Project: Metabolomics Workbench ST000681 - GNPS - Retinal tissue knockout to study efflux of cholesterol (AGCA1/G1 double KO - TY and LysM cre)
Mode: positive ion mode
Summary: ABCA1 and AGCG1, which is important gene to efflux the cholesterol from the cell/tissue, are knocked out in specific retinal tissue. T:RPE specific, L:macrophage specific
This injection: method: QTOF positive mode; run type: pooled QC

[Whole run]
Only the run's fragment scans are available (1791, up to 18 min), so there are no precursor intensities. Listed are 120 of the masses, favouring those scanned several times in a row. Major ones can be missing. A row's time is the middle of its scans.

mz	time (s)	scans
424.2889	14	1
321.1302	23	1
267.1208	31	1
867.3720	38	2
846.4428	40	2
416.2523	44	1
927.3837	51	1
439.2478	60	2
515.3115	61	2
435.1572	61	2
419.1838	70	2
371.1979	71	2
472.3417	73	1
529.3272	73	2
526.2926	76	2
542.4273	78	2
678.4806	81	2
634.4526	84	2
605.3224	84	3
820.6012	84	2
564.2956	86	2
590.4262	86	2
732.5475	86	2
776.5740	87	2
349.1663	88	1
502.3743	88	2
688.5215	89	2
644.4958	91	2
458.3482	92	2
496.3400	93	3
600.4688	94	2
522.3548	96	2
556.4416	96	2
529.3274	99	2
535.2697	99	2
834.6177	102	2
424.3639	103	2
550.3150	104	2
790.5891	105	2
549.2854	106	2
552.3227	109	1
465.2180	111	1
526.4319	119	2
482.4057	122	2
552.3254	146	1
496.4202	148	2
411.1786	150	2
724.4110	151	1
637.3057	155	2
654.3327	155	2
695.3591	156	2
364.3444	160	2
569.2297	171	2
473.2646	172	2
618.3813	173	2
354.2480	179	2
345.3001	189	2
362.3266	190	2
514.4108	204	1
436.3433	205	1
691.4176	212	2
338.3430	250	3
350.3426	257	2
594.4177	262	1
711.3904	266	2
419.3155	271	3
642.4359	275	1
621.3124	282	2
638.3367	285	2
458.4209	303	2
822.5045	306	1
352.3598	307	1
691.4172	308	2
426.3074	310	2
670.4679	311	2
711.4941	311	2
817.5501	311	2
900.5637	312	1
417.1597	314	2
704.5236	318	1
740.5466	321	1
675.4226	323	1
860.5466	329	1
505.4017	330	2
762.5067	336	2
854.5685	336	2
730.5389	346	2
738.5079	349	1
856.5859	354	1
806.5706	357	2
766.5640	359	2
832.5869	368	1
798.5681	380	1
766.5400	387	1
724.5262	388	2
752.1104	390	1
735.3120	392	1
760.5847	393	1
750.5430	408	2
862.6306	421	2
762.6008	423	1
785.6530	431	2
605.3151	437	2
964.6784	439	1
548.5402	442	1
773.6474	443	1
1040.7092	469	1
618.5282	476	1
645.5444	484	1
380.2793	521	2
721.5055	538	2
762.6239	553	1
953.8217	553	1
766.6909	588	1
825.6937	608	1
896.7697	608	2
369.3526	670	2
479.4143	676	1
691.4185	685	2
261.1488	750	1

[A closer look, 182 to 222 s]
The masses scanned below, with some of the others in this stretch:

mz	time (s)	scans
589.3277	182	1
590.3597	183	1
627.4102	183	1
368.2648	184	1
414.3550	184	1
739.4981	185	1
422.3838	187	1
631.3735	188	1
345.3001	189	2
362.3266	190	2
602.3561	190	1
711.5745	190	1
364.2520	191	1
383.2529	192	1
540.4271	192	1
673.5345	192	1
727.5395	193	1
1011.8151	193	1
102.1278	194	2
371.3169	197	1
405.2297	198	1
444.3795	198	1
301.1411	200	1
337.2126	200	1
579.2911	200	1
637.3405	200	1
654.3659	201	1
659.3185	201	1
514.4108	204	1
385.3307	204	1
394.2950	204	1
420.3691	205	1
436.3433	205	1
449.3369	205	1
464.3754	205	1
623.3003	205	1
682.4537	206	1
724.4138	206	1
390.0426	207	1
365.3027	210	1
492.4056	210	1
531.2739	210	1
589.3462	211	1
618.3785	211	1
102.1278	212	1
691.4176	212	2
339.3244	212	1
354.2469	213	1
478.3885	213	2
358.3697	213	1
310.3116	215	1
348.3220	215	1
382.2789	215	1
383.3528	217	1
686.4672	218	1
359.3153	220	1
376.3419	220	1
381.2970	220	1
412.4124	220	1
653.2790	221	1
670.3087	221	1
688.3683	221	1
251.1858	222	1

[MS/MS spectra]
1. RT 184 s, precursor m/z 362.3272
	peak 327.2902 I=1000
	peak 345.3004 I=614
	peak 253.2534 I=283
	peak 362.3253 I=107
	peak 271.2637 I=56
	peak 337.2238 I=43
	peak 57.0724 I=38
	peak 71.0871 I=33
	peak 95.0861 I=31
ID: Likely the lipid MG 17:0 (C20H40O4, [M+NH4]+).
Peak formulas, by exact mass: 362.3253 precursor; 345.3004 C20H41O4+ (NH3 lost); 327.2902 C20H39O3+ (H2O + NH3 lost); 271.2637 C17H35O2+ (C3H9NO2 lost); 253.2534 C17H33O+

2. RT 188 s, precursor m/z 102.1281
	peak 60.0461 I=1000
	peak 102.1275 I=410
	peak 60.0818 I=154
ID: Likely formula C6H15N ([M+H]+, ion C6H16N+). Some main peaks are unassigned, so the spectrum may be mixed.

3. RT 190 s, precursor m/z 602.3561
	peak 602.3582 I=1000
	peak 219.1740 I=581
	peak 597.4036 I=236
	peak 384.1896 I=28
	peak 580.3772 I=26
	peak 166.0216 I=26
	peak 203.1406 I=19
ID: Likely Cn1c(=O)n(Cc2cc(C(C)(C)C)c(O)c(C(C)(C)C)c2)c(=O)n(Cc2cc(C(C)(C)C)c(O)c(C(C)(C)C)c2)c1=O (C34H49N3O5, [M+Na]+). Likely class: Benzene and substituted derivatives.
Peak formulas, by exact mass: 602.3582 precursor; 219.1740 C15H23O+; 166.0216 C4H5N3NaO3+
Ranked candidates for C34H49N3O5 [M+Na]+: Cn1c(=O)n(Cc2cc(C(C)(C)C)c(O)c(C(C)(C)C)c2)c(=O)n(Cc2cc(C(C)(C)C)c(O)c(C(C)(C)C)c2)c1=O: 0.77; none of these: 0.23

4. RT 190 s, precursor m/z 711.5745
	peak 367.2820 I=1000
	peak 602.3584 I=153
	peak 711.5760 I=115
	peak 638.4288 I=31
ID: Appears at about the same time as scan 1, and together they fit one molecule, C20H40O4, as [M+NH4]+ there and [2M+Na]+ here. Tentatively the lipid MG 17:0 (C20H40O4, [2M+Na]+). This ion alone may not settle the call.

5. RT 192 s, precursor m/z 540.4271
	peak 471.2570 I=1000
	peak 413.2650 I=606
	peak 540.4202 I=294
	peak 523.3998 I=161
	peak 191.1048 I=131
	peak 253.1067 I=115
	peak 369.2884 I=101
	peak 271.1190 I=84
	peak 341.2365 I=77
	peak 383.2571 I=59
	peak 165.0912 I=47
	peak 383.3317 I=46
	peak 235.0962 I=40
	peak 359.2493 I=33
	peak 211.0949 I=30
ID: Best ion formula, uncertain: C31H58NO6+. This ion alone may not settle the call. Some main peaks are unassigned, so the spectrum may be mixed.

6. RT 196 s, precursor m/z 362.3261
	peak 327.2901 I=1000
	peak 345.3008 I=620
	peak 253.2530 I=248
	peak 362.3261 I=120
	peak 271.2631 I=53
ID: Likely the lipid MG 17:0 (C20H40O4, [M+NH4]+).
Peak formulas, by exact mass: 362.3261 precursor; 345.3008 C20H41O4+ (NH3 lost); 327.2901 C20H39O3+ (H2O + NH3 lost); 271.2631 C17H35O2+ (C3H9NO2 lost); 253.2530 C17H33O+

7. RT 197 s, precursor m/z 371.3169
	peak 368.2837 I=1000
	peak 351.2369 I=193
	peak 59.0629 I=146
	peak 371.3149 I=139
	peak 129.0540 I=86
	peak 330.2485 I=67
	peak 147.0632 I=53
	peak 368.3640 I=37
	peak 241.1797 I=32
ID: Ion formula C22H43O4+; adduct and structure open. This scan alone may not settle the call. Some main peaks are unassigned, so the spectrum may be mixed.

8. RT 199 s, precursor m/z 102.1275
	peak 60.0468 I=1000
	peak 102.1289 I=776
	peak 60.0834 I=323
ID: Best ion formula, uncertain: C6H16N+. Some main peaks are unassigned, so the spectrum may be mixed.

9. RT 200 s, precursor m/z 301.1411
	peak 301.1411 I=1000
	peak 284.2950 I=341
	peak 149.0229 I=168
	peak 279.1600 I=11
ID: Best ion formula, uncertain: C16H22NaO4+.

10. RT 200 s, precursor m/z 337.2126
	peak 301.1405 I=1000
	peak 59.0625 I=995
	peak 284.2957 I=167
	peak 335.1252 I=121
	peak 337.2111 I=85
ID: Reads as metal adduct ion.

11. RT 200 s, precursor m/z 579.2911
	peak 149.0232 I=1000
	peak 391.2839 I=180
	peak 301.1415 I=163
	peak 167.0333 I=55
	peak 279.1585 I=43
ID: Ion formula C32H44NaO8+; adduct and structure open. Likely class: Benzene and substituted derivatives.
Peak formulas, by exact mass: 167.0333 C8H7O4+; 149.0232 C8H5O3+

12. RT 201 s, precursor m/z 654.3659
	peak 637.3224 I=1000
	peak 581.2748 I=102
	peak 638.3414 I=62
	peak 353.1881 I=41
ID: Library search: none. Ranked ion formulas (unconfirmed): C37H52NO9+ 0.16.

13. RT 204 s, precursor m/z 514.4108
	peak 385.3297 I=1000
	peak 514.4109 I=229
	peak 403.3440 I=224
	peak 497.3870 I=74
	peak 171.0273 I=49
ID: Best ion formula, uncertain: C29H56NO6+. This scan alone may not settle the call.
Peak formulas, by exact mass: 514.4109 precursor; 497.3870 C29H53O6+ (NH3 lost); 385.3297 C23H45O4+ (C6H11NO2 lost); 171.0273 C7H7O5+

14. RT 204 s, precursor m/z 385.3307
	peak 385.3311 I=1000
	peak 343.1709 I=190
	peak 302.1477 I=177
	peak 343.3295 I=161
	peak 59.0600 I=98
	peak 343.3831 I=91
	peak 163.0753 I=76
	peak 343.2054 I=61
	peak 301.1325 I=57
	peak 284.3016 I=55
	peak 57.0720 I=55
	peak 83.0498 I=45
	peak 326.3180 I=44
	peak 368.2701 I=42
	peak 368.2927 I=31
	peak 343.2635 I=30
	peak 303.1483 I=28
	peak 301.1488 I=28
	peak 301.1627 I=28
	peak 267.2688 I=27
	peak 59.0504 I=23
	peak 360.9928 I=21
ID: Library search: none. No formula scored well. Low-mass fragments fit 59.0600 C2H7N2+, 59.0504 C3H7O+.

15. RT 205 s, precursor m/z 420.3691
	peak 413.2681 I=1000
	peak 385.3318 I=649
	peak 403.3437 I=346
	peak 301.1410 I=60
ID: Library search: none. No formula scored well. Losses from the precursor: NH3 to 403.3437, H2O + NH3 to 385.3318.

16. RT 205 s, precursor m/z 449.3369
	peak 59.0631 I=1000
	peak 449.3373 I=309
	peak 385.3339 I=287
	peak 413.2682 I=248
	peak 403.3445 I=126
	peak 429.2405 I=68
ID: Best ion formula, uncertain: C29H46NaO2+. May be an in-source fragment. Some main peaks are unassigned, so the spectrum may be mixed.

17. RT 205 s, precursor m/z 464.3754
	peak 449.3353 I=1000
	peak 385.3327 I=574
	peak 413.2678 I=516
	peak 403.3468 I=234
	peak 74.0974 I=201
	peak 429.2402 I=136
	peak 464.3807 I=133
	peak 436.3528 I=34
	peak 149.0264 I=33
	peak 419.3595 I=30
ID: Best ion formula, uncertain: C28H50NO4+. This scan alone may not settle the call. Some main peaks are unassigned, so the spectrum may be mixed.

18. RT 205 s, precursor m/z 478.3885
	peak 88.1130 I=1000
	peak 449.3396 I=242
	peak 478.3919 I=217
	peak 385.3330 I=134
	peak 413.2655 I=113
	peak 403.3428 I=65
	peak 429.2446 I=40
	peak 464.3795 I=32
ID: Best ion formula, uncertain: C29H52NO4+.
Peak formulas, by exact mass: 478.3919 precursor; 385.3330 C23H45O4+ (C6H7N lost); 88.1130 C5H14N+

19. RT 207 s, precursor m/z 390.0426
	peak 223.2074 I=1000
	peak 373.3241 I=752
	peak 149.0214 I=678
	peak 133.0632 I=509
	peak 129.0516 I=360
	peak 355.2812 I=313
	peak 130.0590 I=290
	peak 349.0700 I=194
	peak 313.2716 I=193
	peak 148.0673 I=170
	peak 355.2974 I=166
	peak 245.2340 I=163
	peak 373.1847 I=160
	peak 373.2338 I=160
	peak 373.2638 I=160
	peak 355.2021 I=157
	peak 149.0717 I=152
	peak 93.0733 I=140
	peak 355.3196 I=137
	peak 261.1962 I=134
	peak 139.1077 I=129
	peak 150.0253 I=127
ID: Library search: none. No formula scored well.

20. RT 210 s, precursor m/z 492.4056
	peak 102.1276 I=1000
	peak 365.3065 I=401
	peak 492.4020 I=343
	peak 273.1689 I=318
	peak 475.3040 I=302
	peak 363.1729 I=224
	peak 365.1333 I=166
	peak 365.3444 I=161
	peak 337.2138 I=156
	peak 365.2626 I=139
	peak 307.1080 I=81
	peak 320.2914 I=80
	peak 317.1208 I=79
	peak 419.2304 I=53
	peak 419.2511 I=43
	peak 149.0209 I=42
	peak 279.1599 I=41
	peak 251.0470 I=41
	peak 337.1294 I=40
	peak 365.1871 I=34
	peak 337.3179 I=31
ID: Best ion formula, uncertain: C30H54NO4+.

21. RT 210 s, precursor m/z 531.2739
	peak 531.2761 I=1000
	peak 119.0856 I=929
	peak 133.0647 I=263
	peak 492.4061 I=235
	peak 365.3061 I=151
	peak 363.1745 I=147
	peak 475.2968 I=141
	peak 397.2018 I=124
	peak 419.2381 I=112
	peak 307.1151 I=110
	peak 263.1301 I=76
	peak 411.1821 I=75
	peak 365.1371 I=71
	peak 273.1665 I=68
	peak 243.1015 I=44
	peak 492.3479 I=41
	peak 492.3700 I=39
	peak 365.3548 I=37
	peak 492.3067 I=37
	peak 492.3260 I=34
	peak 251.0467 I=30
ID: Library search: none. Ranked ion formulas (unconfirmed): C29H40KN4O3+ 0.53. Top candidate: [M+K]+ of C29H40N4O3. Assuming C29H40KN4O3+: assigned product ions: 365.1371 C18H22KN4O2+, 363.1745 C22H28KO2+, 307.1151 C12H20KN4O3+, 273.1665 C10H26KN4O2+, 263.1301 C16H15N4+, 133.0647 C9H9O+, 119.0856 C9H11+.

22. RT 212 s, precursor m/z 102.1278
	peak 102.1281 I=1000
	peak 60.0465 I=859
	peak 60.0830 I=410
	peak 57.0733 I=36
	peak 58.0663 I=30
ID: Best ion formula, uncertain: C6H16N+.

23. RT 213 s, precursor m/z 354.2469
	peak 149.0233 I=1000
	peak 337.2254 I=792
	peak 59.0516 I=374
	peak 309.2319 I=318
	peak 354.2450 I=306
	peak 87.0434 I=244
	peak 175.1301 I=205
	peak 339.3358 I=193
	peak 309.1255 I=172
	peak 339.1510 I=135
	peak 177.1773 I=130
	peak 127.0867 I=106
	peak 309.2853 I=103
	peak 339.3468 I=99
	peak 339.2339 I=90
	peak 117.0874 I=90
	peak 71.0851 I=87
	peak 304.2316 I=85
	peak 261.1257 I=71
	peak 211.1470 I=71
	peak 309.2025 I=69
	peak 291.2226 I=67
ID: Ion formula C16H36NO7+; adduct and structure open. This scan alone may not settle the call.

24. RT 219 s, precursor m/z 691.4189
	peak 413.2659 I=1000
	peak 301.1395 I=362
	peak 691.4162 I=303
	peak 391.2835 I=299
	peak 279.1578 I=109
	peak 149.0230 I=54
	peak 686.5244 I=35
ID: Likely formula C40H60O8 ([M+Na]+, ion C40H60NaO8+). Likely class: Benzene and substituted derivatives.
Peak formulas, by exact mass: 691.4162 precursor; 301.1395 C16H22NaO4+; 149.0230 C8H5O3+

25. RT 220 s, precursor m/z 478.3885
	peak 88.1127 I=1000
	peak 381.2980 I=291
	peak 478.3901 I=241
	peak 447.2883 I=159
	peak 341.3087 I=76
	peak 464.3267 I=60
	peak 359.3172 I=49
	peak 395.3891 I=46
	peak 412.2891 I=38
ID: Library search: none. Ranked ion formulas (unconfirmed): C29H52NO4+ 0.59. Assuming C29H52NO4+: fragment formulas: 395.3891 C26H51O2+, 381.2980 C23H41O4+, 359.3172 C21H43O4+, 88.1127 C5H14N+.

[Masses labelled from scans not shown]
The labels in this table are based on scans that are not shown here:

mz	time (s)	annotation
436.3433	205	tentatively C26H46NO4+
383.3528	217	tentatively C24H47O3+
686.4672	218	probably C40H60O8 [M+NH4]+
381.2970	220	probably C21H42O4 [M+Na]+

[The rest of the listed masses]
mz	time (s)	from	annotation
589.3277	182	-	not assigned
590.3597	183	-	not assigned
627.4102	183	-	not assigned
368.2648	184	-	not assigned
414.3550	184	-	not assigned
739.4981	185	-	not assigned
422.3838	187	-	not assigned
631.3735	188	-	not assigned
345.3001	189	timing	probably [M+H]+ of the molecule that gives 362.3266 (likely MG 17:0)
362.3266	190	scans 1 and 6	likely MG 17:0, C20H40O4 [M+NH4]+
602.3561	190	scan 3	likely Cn1c(=O)n(Cc2cc(C(C)(C)C)c(O)c(C(C)(C)C)c2)c(=O)n(Cc2cc(C(C)(C)C)c(O)c(C(C)(C)C)c2)c1=O, C34H49N3O5 [M+Na]+, usually a lab contaminant
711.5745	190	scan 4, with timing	probably [2M+Na]+ of the molecule that gives 362.3266 (likely MG 17:0)
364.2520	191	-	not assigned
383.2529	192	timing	probably [M+K]+ of the molecule that gives 362.3266 (likely MG 17:0)
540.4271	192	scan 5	tentatively C31H58NO6+ (the spectrum may be mixed)
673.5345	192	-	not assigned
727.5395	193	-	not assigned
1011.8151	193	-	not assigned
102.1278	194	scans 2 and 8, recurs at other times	probably C6H15N [M+H]+ (the spectrum may be mixed) (perhaps background, or a peak's tail)
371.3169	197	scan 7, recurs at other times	probably C22H43O4+ (the spectrum may be mixed) (perhaps background, or a peak's tail)
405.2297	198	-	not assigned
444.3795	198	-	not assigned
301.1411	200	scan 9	tentatively C16H22NaO4+
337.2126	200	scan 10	probably a metal adduct ion
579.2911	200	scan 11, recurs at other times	C32H44NaO8+ (perhaps background, or a peak's tail)
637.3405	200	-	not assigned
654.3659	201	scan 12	not assigned
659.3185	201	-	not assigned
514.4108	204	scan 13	tentatively C29H56NO6+
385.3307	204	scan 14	not assigned
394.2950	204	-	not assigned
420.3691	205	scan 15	not assigned
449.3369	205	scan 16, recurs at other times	tentatively C29H46NaO2+ (the spectrum may be mixed) (perhaps background, or a peak's tail)
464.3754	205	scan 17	tentatively C28H50NO4+ (the spectrum may be mixed)
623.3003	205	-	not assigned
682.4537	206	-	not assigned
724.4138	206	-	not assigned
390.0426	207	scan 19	not assigned
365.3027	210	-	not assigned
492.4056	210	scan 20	tentatively C30H54NO4+
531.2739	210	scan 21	not assigned
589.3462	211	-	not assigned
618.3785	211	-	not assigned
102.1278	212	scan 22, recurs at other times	tentatively C6H16N+ (perhaps background, or a peak's tail)
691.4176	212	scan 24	probably C40H60O8 [M+Na]+
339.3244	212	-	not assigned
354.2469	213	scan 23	probably C16H36NO7+
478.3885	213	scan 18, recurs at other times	tentatively C29H52NO4+ (perhaps background, or a peak's tail)
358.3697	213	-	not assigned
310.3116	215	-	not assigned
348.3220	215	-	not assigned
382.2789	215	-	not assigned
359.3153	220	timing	probably [M+H]+ of the molecule that gives 381.2970 (C21H42O4)
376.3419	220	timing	probably [M+NH4]+ of the molecule that gives 381.2970 (C21H42O4)
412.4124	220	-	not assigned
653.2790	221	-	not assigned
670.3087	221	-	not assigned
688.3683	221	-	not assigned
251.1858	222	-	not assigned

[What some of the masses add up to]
- At 190 s, 4 masses probably come from one molecule, likely MG 17:0 (C20H40O4): 362.3266 [M+NH4]+, 345.3001 [M+H]+, 383.2529 [M+K]+ and 711.5745 [2M+Na]+.
- At 220 s, 3 masses probably come from one molecule, C21H42O4: 381.2970 [M+Na]+, 359.3153 [M+H]+ and 376.3419 [M+NH4]+.